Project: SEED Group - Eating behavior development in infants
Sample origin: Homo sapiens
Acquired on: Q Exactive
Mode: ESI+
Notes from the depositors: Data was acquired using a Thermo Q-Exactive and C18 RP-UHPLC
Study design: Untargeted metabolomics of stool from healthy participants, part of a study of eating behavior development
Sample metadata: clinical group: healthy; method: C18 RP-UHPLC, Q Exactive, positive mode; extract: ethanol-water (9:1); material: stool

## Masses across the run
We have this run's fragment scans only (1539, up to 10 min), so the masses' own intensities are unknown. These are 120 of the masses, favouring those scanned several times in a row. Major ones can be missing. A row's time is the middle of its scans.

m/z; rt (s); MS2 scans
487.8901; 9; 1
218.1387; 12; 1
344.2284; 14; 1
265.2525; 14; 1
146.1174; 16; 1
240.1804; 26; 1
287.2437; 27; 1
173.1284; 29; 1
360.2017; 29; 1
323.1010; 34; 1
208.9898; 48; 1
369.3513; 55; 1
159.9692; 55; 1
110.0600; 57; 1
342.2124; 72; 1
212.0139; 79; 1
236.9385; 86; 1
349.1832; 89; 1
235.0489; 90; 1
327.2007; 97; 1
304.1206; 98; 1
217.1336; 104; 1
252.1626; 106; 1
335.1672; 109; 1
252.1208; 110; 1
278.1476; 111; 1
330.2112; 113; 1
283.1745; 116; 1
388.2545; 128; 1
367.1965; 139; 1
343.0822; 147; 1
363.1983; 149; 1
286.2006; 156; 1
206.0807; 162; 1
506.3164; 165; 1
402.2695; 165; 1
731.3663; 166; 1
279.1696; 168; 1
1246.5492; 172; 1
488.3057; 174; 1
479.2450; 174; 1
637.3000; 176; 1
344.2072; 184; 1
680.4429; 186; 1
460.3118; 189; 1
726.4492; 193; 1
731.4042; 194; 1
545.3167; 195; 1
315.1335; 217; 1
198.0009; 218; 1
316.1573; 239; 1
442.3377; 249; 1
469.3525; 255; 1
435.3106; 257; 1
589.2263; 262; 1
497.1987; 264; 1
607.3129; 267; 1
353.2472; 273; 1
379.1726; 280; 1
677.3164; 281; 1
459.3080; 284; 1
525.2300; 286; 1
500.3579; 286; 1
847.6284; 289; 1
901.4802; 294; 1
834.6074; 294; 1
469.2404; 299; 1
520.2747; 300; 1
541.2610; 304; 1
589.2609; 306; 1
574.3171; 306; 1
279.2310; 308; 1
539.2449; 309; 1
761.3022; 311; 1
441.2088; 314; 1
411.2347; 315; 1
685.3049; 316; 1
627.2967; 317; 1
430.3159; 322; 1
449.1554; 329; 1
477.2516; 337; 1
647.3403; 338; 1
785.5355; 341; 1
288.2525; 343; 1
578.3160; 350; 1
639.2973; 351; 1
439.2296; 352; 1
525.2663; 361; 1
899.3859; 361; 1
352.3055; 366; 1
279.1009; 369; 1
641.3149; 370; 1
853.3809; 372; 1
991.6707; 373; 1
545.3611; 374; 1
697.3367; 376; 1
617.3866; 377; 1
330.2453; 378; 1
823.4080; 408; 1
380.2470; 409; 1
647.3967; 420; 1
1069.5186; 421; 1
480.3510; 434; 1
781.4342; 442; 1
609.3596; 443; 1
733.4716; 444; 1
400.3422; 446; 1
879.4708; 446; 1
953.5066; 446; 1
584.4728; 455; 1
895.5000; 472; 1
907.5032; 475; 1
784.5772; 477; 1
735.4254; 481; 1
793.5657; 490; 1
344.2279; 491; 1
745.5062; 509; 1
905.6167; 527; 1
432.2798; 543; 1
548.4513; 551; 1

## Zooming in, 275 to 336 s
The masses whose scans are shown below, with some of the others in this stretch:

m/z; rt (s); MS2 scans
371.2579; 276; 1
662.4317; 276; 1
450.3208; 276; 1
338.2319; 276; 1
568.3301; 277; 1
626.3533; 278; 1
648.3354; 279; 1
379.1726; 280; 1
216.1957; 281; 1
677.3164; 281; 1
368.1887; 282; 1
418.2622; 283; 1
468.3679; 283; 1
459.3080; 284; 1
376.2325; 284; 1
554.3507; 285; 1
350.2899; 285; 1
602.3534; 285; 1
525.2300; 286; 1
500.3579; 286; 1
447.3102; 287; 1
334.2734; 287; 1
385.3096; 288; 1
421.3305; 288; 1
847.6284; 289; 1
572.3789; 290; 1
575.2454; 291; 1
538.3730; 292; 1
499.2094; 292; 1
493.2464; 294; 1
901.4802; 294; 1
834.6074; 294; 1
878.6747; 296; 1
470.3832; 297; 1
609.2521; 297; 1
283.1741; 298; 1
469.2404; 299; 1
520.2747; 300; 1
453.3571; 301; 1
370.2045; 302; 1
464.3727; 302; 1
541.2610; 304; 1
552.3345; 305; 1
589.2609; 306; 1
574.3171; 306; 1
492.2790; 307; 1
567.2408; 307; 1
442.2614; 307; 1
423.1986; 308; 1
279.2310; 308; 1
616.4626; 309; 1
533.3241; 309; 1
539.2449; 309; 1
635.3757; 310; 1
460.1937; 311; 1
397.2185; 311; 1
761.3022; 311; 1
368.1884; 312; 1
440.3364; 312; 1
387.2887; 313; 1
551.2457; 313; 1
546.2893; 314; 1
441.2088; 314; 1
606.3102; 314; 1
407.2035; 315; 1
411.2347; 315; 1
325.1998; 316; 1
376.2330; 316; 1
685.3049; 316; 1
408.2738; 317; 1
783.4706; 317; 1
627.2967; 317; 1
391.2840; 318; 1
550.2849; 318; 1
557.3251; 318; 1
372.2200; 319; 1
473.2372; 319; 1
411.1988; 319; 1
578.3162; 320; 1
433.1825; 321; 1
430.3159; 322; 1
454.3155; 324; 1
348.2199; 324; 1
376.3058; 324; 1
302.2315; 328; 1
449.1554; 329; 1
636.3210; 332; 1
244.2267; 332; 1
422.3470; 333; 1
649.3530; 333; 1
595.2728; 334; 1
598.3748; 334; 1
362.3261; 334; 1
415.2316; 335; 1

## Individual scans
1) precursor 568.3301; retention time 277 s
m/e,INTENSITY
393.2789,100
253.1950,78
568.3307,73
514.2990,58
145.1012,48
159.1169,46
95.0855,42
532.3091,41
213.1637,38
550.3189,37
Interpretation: Ion formula C30H50NO7S+; adduct and structure open. Confidence 0.93.
Peak assignments:
- 95.0855 C7H11+
- 145.1012 C11H13+
- 159.1169 C12H15+
- 213.1637 C16H21+
- 253.1950 C19H25+
- 393.2789 C27H37O2+
- 514.2990 C30H44NO4S+ (loss of 3 H2O)
- 532.3091 C30H46NO5S+ (loss of 2 H2O)
- 550.3189 C30H48NO6S+ (loss of H2O)
- 568.3307 C30H50NO7S+ (precursor)

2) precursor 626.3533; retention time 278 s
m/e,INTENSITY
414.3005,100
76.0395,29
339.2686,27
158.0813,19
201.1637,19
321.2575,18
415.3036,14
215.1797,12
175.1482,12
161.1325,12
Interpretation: Likely formula C32H51NO11 ([M+H]+, ion C32H52NO11+). Confidence 0.97.
Peak assignments:
- 76.0395 C2H6NO2+
- 158.0813 C7H12NO3+
- 161.1325 C12H17+
- 175.1482 C13H19+
- 201.1637 C15H21+
- 215.1797 C16H23+
- 321.2575 C24H33+
- 339.2686 C24H35O+
- 414.3005 C26H40NO3+
Candidates for C32H51NO11 [M+H]+, with the chance of each:
- Glycochenodeoxycholic acid 3-glucuronide, CC(CCC(=O)NCC(=O)O)C1CCC2C3C(O)CC4CC(OC5OC(C(=O)O)C(O)C(O)C5O)CCC4(C)C3CCC12C: 0.17
- CC(CCC(=O)NCC(=O)O)C1CCC2C3CCC4CC(OC5OC(C(=O)O)C(O)C(O)C5O)CCC4(C)C3CC(O)C12C (in silico): 0.12
- something else: 0.71

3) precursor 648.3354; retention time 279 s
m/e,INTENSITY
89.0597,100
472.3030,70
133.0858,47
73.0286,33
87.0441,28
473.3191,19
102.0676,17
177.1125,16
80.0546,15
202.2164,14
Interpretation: Appears at about the same time as scan 2, and the two masses fit one molecule, C32H51NO11, as [M+H]+ there and [M+Na]+ here. The ion is then C32H51NNaO11+.
Peak assignments:
- 73.0286 C3H5O2+
- 87.0441 C4H7O2+
- 89.0597 C4H9O2+
- 177.1125 C8H17O4+
- 202.2164 C12H28NO+
- 472.3030 C26H43NNaO5+ (loss of C6H8O6)

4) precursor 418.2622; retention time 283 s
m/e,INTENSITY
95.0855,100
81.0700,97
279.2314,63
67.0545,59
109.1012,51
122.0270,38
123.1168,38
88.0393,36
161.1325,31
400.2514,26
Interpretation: Ion formula C21H40NO5S+; adduct and structure open. Confidence 0.96.
Peak assignments:
- 67.0545 C5H7+
- 81.0700 C6H9+
- 88.0393 C3H6NO2+
- 95.0855 C7H11+
- 109.1012 C8H13+
- 122.0270 C3H8NO2S+
- 123.1168 C9H15+
- 161.1325 C12H17+
- 279.2314 C18H31O2+ (loss of C3H9NO3S)
- 400.2514 C21H38NO4S+ (loss of H2O)

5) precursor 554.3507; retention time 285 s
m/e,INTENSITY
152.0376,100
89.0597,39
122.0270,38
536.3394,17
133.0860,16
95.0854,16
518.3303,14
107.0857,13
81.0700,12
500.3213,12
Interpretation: Likely formula C30H51NO6S ([M+H]+, ion C30H52NO6S+). Confidence 0.80. Likely class: Steroids and steroid derivatives.
Peak assignments:
- 81.0700 C6H9+
- 95.0854 C7H11+
- 107.0857 C8H11+
- 122.0270 C3H8NO2S+
- 152.0376 C4H10NO3S+
- 500.3213 C30H46NO3S+ (loss of 3 H2O)
- 518.3303 C30H48NO4S+ (loss of 2 H2O)
- 536.3394 C30H50NO5S+ (loss of H2O)

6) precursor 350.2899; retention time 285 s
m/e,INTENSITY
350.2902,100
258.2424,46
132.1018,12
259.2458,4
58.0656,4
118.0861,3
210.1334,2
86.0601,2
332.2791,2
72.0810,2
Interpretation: Best ion formula, uncertain: C18H40NO5+. Confidence 0.58.
Peak assignments:
- 58.0656 C3H8N+
- 86.0601 C4H8NO+
- 118.0861 C5H12NO2+
- 132.1018 C6H14NO2+
- 210.1334 C8H20NO5+ (loss of C10H20)
- 258.2424 C15H32NO2+ (loss of C3H8O3)
- 332.2791 C18H38NO4+ (loss of H2O)
- 350.2902 C18H40NO5+ (precursor)

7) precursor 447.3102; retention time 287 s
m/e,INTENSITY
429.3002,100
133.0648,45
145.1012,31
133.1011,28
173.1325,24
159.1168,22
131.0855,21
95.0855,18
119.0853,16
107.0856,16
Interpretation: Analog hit: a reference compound | COC(=O)C(CO)CCCC(C)C1CCC2C3C(O)CC4CC(O)CCC4(C)C3CC(O)C12C | [M+H-2H2O]+ | delta +1.9793 | +O -CH2. That gives C27H43O5+. Treat the relationship as a lead only.
Peak assignments:
- 95.0855 C7H11+
- 107.0856 C8H11+
- 119.0853 C9H11+
- 131.0855 C10H11+
- 133.0648 C9H9O+
- 145.1012 C11H13+
- 159.1168 C12H15+
- 173.1325 C13H17+
- 429.3002 C27H41O4+ (loss of H2O)

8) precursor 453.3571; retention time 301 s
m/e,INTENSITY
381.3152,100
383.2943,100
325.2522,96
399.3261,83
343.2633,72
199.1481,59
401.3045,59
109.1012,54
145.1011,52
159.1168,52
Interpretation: Likely formula C27H48O5 ([M+H]+, ion C27H49O5+). Confidence 0.99. Likely class: Steroids and steroid derivatives.
Peak assignments:
- 109.1012 C8H13+
- 145.1011 C11H13+
- 159.1168 C12H15+
- 199.1481 C15H19+
- 381.3152 C27H41O+
- 383.2943 C26H39O2+
- 399.3261 C27H43O2+ (loss of 3 H2O)
- 401.3045 C26H41O3+
Candidates for C27H48O5 [M+H]+, with the chance of each:
- 5b-Cholestane-3a,7a,12a,23R,25-pentol, CC(CC(O)CC(C)(C)O)C1CCC2C3C(O)CC4CC(O)CCC4(C)C3CC(O)C12C: 0.44
- 5alpha-cholestan-3beta,6alpha,8beta,15alpha,24S-triol, CC(C)C(O)CCC(C)C1CC(O)C2C1(C)CCC1C3(C)CCC(O)CC3C(O)CC12O: 0.04
- 5beta-Bufol, CC(CCCC(C)(O)CO)C1CCC2C3C(O)CC4CC(O)CCC4(C)C3CC(O)C12C: 0.03
- 5b-Cholestane-3a,7a,12a,24,25-pentol, CC(CCC(O)C(C)(C)O)C1CCC2C3C(O)CC4CC(O)CCC4(C)C3CC(O)C12C: 0.03
- something else: 0.46

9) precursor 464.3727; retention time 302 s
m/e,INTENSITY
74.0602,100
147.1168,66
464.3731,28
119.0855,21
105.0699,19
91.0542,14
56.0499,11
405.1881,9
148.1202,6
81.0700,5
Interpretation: Best ion formula, uncertain: C28H50NO4+. Confidence 0.78.
Peak assignments:
- 56.0499 C3H6N+
- 74.0602 C3H8NO+
- 81.0700 C6H9+
- 91.0542 C7H7+
- 105.0699 C8H9+
- 119.0855 C9H11+
- 147.1168 C11H15+
- 464.3731 C28H50NO4+ (precursor)

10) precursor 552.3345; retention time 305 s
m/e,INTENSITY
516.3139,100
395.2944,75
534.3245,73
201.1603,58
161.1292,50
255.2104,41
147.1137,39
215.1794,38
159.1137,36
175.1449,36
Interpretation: Best ion formula, uncertain: C33H46NO6+. A better scan would help confirm this. Some main peaks are unassigned, so the spectrum may be mixed.

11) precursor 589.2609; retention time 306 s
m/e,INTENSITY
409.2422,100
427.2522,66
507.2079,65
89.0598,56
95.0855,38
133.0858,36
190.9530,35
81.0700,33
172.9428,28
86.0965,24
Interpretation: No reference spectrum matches. No formula scored well. Small ions: 95.0855 C7H11+, 89.0598 C4H9O2+, 86.0965 C5H12N+, 81.0700 C6H9+.

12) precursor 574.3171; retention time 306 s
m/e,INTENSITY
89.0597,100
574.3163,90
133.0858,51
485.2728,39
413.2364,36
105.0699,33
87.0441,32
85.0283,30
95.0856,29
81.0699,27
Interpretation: Best ion formula, uncertain: C30H49NNaO6S+. This ion alone may not settle the call. Confidence 0.71.
Peak assignments:
- 81.0699 C6H9+
- 85.0283 C4H5O2+
- 87.0441 C4H7O2+
- 95.0856 C7H11+
- 105.0699 C8H9+
- 413.2364 C22H37O5S+ (loss of C8H12NNaO)
- 485.2728 C29H41O4S+
- 574.3163 C30H49NNaO6S+ (precursor)

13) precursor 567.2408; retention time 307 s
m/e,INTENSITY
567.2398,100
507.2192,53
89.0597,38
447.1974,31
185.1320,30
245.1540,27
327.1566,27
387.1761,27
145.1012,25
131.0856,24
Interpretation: Best ion formula, uncertain: C26H40NaO12+. Confidence 0.59.
Peak assignments:
- 89.0597 C4H9O2+
- 131.0856 C10H11+
- 145.1012 C11H13+
- 185.1320 C14H17+
- 245.1540 C16H21O2+
- 327.1566 C18H24NaO4+
- 387.1761 C20H28NaO6+ (loss of C6H12O6)
- 447.1974 C22H32NaO8+ (loss of C4H8O4)
- 507.2192 C24H36NaO10+ (loss of C2H4O2)
- 567.2398 C26H40NaO12+ (precursor)

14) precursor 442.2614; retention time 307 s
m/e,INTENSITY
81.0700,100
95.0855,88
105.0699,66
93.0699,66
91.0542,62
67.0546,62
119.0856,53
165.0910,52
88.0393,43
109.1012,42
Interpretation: Likely formula C23H39NO5S ([M+H]+, ion C23H40NO5S+). Confidence 0.79.
Peak assignments:
- 67.0546 C5H7+
- 81.0700 C6H9+
- 88.0393 C3H6NO2+
- 91.0542 C7H7+
- 93.0699 C7H9+
- 95.0855 C7H11+
- 105.0699 C8H9+
- 109.1012 C8H13+
- 119.0856 C9H11+
- 165.0910 C10H13O2+

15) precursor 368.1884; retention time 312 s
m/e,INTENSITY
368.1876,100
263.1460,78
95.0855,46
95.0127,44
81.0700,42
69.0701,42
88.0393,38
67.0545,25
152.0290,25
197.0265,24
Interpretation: Best ion formula, uncertain: C19H30NO4S+. Confidence 0.90.
Peak assignments:
- 67.0545 C5H7+
- 69.0701 C5H9+
- 81.0700 C6H9+
- 88.0393 C3H6NO2+
- 95.0127 C5H3O2+
- 95.0855 C7H11+
- 152.0290 C8H8OS+•
- 197.0265 C9H9O3S+ (loss of C10H21NO)
- 263.1460 C16H23OS+ (loss of C3H7NO3)
- 368.1876 C19H30NO4S+ (precursor)

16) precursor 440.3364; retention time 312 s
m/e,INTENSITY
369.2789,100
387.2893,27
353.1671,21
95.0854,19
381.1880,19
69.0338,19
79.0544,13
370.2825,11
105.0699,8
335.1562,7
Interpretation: Likely Homocholic acid, CC(CCCC(=O)O)C1CCC2C3C(O)CC4CC(O)CCC4(C)C3CC(O)C12C or a close isomer (C25H42O5, [M+NH4]+). Confidence 0.71.
Peak assignments:
- 69.0338 C4H5O+
- 79.0544 C6H7+
- 95.0854 C7H11+
- 105.0699 C8H9+
- 369.2789 C25H37O2+
- 387.2893 C25H39O3+ (loss of 2 H2O + NH3)

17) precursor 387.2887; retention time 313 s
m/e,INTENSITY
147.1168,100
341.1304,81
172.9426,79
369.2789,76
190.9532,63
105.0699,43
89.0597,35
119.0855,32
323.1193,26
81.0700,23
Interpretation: Comes out with scan 16, and together they fit one molecule, C25H42O5, as [M+NH4]+ there and [M+H-2H2O]+ here. So this ion is probably C25H39O3+.
Peak assignments:
- 81.0700 C6H9+
- 105.0699 C8H9+
- 119.0855 C9H11+
- 147.1168 C11H15+
- 369.2789 C25H37O2+ (loss of H2O)

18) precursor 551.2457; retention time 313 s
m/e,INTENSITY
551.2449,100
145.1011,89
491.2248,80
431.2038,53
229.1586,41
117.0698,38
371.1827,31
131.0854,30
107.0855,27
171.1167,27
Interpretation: Likely formula C26H40O11 ([M+Na]+, ion C26H40NaO11+). Confidence 0.99.
Peak assignments:
- 107.0855 C8H11+
- 117.0698 C9H9+
- 131.0854 C10H11+
- 145.1011 C11H13+
- 171.1167 C13H15+
- 229.1586 C16H21O+
- 371.1827 C20H28NaO5+ (loss of C6H12O6)
- 431.2038 C22H32NaO7+ (loss of C4H8O4)
- 491.2248 C24H36NaO9+ (loss of C2H4O2)
- 551.2449 C26H40NaO11+ (precursor)

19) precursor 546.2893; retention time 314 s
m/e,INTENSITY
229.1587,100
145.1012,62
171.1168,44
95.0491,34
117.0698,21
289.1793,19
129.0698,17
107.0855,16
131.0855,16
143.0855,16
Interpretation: Appears at about the same time as scan 18, and together they fit one molecule, C26H40O11, as [M+Na]+ there and [M+NH4]+ here. So this ion is probably C26H44NO11+.
Peak assignments:
- 95.0491 C6H7O+
- 107.0855 C8H11+
- 117.0698 C9H9+
- 129.0698 C10H9+
- 131.0855 C10H11+
- 143.0855 C11H11+
- 145.1012 C11H13+
- 171.1168 C13H15+
- 229.1587 C16H21O+
- 289.1793 C18H25O3+

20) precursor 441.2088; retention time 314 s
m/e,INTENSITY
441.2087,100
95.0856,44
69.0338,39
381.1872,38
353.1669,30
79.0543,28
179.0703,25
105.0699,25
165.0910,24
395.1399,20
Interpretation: Likely formula C20H34O9 ([M+Na]+, ion C20H34NaO9+). Confidence 0.91.
Peak assignments:
- 69.0338 C4H5O+
- 79.0543 C6H7+
- 95.0856 C7H11+
- 105.0699 C8H9+
- 165.0910 C10H13O2+
- 179.0703 C10H11O3+
- 381.1872 C18H30NaO7+ (loss of C2H4O2)
- 441.2087 C20H34NaO9+ (precursor)

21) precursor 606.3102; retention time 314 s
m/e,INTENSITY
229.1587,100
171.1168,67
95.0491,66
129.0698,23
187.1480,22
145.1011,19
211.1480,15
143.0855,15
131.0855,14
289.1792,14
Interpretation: Likely formula C28H44O13 ([M+NH4]+, ion C28H48NO13+). Confidence 0.97.
Peak assignments:
- 95.0491 C6H7O+
- 129.0698 C10H9+
- 131.0855 C10H11+
- 143.0855 C11H11+
- 145.1011 C11H13+
- 171.1168 C13H15+
- 187.1480 C14H19+
- 211.1480 C16H19+
- 229.1587 C16H21O+
- 289.1792 C18H25O3+

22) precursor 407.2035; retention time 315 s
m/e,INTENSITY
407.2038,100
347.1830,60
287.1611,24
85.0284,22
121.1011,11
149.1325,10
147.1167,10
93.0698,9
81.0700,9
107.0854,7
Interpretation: Likely formula C20H32O7 ([M+Na]+, ion C20H32NaO7+). Confidence 0.95.
Peak assignments:
- 81.0700 C6H9+
- 85.0284 C4H5O2+
- 93.0698 C7H9+
- 107.0854 C8H11+
- 121.1011 C9H13+
- 147.1167 C11H15+
- 149.1325 C11H17+
- 287.1611 C16H24NaO3+ (loss of C4H8O4)
- 347.1830 C18H28NaO5+ (loss of C2H4O2)
- 407.2038 C20H32NaO7+ (precursor)

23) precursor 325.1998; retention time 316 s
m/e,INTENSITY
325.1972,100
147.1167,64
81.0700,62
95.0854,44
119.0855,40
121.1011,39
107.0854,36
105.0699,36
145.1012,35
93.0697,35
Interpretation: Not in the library, but it fragments like Sterebin A (CC(=O)C=CC1C(C)(O)C(O)C(O)C2C(C)(C)CCCC21C) offset by +13.9793 = +O -H2. That gives C18H28O5 ([M+H]+). The formula is firmer than the structure.
Peak assignments:
- 81.0700 C6H9+
- 93.0697 C7H9+
- 95.0854 C7H11+
- 105.0699 C8H9+
- 107.0854 C8H11+
- 119.0855 C9H11+
- 121.1011 C9H13+
- 145.1012 C11H13+ (loss of C7H16O5)
- 147.1167 C11H15+ (loss of C7H14O5)
- 325.1972 C18H29O5+ (precursor)

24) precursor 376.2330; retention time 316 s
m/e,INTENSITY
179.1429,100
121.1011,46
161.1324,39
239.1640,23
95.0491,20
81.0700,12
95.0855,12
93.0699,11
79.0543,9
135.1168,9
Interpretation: Likely formula C18H30O7 ([M+NH4]+, ion C18H34NO7+). Confidence 0.96.
Peak assignments:
- 79.0543 C6H7+
- 81.0700 C6H9+
- 93.0699 C7H9+
- 95.0491 C6H7O+
- 95.0855 C7H11+
- 121.1011 C9H13+
- 135.1168 C10H15+
- 161.1324 C12H17+
- 179.1429 C12H19O+ (loss of C6H15NO6)
- 239.1640 C14H23O3+ (loss of C4H11NO4)

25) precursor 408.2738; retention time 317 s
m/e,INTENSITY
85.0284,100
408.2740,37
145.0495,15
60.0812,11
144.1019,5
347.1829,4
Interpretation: Lipid: CAR 16:4;O (C23H37NO5, [M+H]+). The places of the oxygens and of any double bond are not determined.
Peak assignments:
- 60.0812 C3H10N+
- 85.0284 C4H5O2+
- 144.1019 C7H14NO2+
- 145.0495 C6H9O4+
- 408.2740 C23H38NO5+ (precursor)

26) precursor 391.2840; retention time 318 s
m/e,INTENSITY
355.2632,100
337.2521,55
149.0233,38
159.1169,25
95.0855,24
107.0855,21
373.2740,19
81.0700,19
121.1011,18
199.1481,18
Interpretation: Likely formula C24H38O4 ([M+H]+, ion C24H39O4+). Confidence 0.79.
Peak assignments:
- 81.0700 C6H9+
- 95.0855 C7H11+
- 107.0855 C8H11+
- 121.1011 C9H13+
- 149.0233 C8H5O3+
- 159.1169 C12H15+
- 199.1481 C15H19+ (loss of C9H20O4)
- 337.2521 C24H33O+ (loss of 3 H2O)
- 355.2632 C24H35O2+ (loss of 2 H2O)
- 373.2740 C24H37O3+ (loss of H2O)
Candidates for C24H38O4 [M+H]+, with the chance of each:
- 3beta,6beta-Dihydroxychol-4-en-24-oic Acid, CC(CCC(=O)O)C1CCC2C3CC(O)C4=CC(O)CCC4(C)C3CCC12C: 0.06
- 3beta,7beta-Dihydroxychol-5-en-24-oic Acid, CC(CCC(=O)O)C1CCC2C3C(O)C=C4CC(O)CCC4(C)C3CCC12C: 0.06
- something else: 0.88

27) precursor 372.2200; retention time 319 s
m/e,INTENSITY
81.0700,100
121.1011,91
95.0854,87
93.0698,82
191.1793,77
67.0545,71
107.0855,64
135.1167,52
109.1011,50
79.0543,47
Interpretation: Ion formula C19H34NO4S+; adduct and structure open. Confidence 0.96.
Peak assignments:
- 67.0545 C5H7+
- 79.0543 C6H7+
- 81.0700 C6H9+
- 93.0698 C7H9+
- 95.0854 C7H11+
- 107.0855 C8H11+
- 109.1011 C8H13+
- 121.1011 C9H13+
- 135.1167 C10H15+
- 191.1793 C14H23+ (loss of C5H11NO4S)

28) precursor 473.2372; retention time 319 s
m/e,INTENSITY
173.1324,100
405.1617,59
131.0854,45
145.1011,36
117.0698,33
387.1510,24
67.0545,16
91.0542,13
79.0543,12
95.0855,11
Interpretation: Ion formula C23H37O10+; adduct and structure open. Confidence 0.99.
Peak assignments:
- 67.0545 C5H7+
- 79.0543 C6H7+
- 91.0542 C7H7+
- 95.0855 C7H11+
- 117.0698 C9H9+
- 131.0854 C10H11+
- 145.1011 C11H13+
- 173.1324 C13H17+

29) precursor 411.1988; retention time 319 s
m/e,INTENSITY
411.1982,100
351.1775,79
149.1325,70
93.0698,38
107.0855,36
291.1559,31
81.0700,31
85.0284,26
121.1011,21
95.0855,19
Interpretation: Likely formula C19H32O8 ([M+Na]+, ion C19H32NaO8+). Confidence 0.96.
Peak assignments:
- 81.0700 C6H9+
- 85.0284 C4H5O2+
- 93.0698 C7H9+
- 95.0855 C7H11+
- 107.0855 C8H11+
- 121.1011 C9H13+
- 149.1325 C11H17+
- 291.1559 C15H24NaO4+ (loss of C4H8O4)
- 351.1775 C17H28NaO6+ (loss of C2H4O2)
- 411.1982 C19H32NaO8+ (precursor)

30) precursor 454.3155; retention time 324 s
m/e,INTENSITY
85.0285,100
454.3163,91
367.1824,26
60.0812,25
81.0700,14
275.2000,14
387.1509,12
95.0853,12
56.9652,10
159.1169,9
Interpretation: CAR 18:3;O2, C25H43NO6, [M+H]+; acylcarnitine by its class-specific fragments.
Peak assignments:
- 60.0812 C3H10N+
- 81.0700 C6H9+
- 85.0285 C4H5O2+
- 95.0853 C7H11+
- 159.1169 C12H15+
- 275.2000 C18H27O2+ (loss of C7H17NO4)
- 454.3163 C25H44NO6+ (precursor)

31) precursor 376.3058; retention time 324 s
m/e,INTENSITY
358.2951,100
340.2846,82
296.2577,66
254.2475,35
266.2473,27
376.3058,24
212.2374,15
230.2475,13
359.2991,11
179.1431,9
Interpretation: Likely formula C20H41NO5 ([M+H]+, ion C20H42NO5+). Confidence 0.99.
Peak assignments:
- 179.1431 C12H19O+
- 212.2374 C14H30N+ (loss of C6H12O5)
- 230.2475 C14H32NO+ (loss of C6H10O4)
- 254.2475 C16H32NO+ (loss of C4H10O4)
- 266.2473 C17H32NO+
- 296.2577 C18H34NO2+
- 340.2846 C20H38NO3+ (loss of 2 H2O)
- 358.2951 C20H40NO4+ (loss of H2O)
- 376.3058 C20H42NO5+ (precursor)

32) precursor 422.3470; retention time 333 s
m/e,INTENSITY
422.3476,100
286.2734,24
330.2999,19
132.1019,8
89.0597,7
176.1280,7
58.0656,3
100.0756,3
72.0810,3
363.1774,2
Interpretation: Ion formula C22H48NO6+; adduct and structure open. Confidence 0.97.
Peak assignments:
- 58.0656 C3H8N+
- 72.0810 C4H10N+
- 100.0756 C5H10NO+
- 132.1019 C6H14NO2+
- 176.1280 C8H18NO3+
- 286.2734 C17H36NO2+ (loss of C5H12O4)
- 330.2999 C19H40NO3+ (loss of C3H8O3)
- 422.3476 C22H48NO6+ (precursor)

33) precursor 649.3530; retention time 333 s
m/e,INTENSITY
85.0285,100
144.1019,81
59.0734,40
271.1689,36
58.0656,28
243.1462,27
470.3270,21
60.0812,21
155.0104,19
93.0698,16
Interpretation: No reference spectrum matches. Candidate ion formulas, none certain: C30H53N2O13+ 0.17. Small ions: 144.1019 C7H14NO2+, 93.0698 C7H9+, 85.0285 C4H5O2+, 60.0812 C3H10N+, 58.0656 C3H8N+.

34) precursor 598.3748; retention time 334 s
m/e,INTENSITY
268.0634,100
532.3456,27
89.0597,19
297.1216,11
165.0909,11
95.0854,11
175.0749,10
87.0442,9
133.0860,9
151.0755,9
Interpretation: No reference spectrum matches. No formula scored well. Small ions: 95.0854 C7H11+, 89.0597 C4H9O2+, 87.0442 C4H7O2+.

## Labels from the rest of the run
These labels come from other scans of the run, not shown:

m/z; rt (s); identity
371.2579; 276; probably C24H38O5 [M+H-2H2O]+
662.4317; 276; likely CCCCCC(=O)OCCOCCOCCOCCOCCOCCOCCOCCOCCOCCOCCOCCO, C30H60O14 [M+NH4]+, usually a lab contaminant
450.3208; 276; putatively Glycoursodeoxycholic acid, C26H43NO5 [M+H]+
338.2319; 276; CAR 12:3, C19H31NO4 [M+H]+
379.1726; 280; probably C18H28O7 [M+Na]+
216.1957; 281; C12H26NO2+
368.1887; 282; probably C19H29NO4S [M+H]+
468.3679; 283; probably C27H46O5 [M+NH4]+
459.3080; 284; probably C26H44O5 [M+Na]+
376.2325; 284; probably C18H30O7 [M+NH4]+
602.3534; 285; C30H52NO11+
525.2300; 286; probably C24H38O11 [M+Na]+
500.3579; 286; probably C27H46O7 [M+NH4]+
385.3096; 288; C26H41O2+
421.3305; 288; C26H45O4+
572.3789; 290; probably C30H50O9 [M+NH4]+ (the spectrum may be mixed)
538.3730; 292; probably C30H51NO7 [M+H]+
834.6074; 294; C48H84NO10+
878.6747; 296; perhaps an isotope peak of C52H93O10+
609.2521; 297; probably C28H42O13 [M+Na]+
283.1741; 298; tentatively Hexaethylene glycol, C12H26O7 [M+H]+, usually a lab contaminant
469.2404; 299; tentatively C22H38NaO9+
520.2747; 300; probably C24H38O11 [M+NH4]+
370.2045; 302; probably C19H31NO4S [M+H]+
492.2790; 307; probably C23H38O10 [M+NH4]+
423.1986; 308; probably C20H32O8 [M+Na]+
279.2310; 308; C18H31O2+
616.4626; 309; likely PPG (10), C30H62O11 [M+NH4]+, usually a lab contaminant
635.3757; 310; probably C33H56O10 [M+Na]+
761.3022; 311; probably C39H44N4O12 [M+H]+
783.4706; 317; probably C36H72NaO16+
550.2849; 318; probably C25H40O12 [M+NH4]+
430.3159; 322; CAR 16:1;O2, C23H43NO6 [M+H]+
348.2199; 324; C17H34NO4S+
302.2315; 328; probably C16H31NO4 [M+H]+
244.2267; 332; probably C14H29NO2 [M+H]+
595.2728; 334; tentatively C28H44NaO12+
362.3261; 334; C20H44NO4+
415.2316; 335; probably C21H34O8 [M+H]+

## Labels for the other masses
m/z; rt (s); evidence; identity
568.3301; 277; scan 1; C30H50NO7S+
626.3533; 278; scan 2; probably C32H51NO11 [M+H]+
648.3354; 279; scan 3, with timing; probably [M+Na]+ of the molecule that gives 626.3533 (C32H51NO11)
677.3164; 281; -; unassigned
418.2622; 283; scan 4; C21H40NO5S+
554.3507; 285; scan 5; probably C30H51NO6S [M+H]+
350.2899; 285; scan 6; tentatively C18H40NO5+
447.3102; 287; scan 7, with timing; probably [M+H-2H2O]+ of the molecule that gives 500.3579 (C27H46O7)
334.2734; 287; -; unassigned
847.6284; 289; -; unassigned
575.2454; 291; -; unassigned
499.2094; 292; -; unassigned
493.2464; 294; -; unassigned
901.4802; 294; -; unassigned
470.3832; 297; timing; probably [M+NH4]+ of the molecule that gives 453.3571 (C27H48O5)
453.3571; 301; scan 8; probably C27H48O5 [M+H]+
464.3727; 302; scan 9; tentatively C28H50NO4+
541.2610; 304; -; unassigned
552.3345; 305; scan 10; tentatively C33H46NO6+ (the spectrum may be mixed)
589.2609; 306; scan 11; unassigned
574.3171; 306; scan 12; tentatively C30H49NNaO6S+
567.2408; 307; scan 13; tentatively C26H40NaO12+
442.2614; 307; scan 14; probably C23H39NO5S [M+H]+
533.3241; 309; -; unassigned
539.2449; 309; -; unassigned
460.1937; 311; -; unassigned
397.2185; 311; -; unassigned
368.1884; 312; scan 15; tentatively C19H30NO4S+
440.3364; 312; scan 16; likely Homocholic acid or an isomer, C25H42O5 [M+NH4]+
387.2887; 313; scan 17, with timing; probably [M+H-2H2O]+ of the molecule that gives 440.3364 (likely Homocholic acid or an isomer)
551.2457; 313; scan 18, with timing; probably [M+Na]+ of the molecule that gives 546.2893 (C26H40O11)
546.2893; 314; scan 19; probably C26H40O11 [M+NH4]+
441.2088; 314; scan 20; probably C20H34O9 [M+Na]+
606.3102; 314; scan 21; probably C28H44O13 [M+NH4]+
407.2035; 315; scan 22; probably C20H32O7 [M+Na]+
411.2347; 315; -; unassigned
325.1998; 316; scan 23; probably C18H28O5 [M+H]+
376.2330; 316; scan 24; probably C18H30O7 [M+NH4]+
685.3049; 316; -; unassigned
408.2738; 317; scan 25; CAR 16:4;O, C23H37NO5 [M+H]+
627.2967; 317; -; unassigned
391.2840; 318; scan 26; probably C24H38O4 [M+H]+
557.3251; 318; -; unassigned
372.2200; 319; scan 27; C19H34NO4S+
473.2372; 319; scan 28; C23H37O10+
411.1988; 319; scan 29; probably C19H32O8 [M+Na]+
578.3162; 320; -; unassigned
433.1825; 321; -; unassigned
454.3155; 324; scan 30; CAR 18:3;O2, C25H43NO6 [M+H]+
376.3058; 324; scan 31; probably C20H41NO5 [M+H]+
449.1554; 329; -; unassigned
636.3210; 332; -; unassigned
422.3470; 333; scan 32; C22H48NO6+
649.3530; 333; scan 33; unassigned
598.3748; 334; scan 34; unassigned

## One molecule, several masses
- At 278 s, 2 masses probably come from one molecule, C32H51NO11: 626.3533 [M+H]+ and 648.3354 [M+Na]+.
- At 286 s, 2 masses probably come from one molecule, C27H46O7: 500.3579 [M+NH4]+ and 447.3102 [M+H-2H2O]+.
- At 301 s, 2 masses probably come from one molecule, C27H48O5: 453.3571 [M+H]+ and 470.3832 [M+NH4]+.
- At 312 s, 2 masses probably come from one molecule, likely Homocholic acid or an isomer (C25H42O5): 440.3364 [M+NH4]+ and 387.2887 [M+H-2H2O]+.
- At 314 s, 2 masses probably come from one molecule, C26H40O11: 546.2893 [M+NH4]+ and 551.2457 [M+Na]+.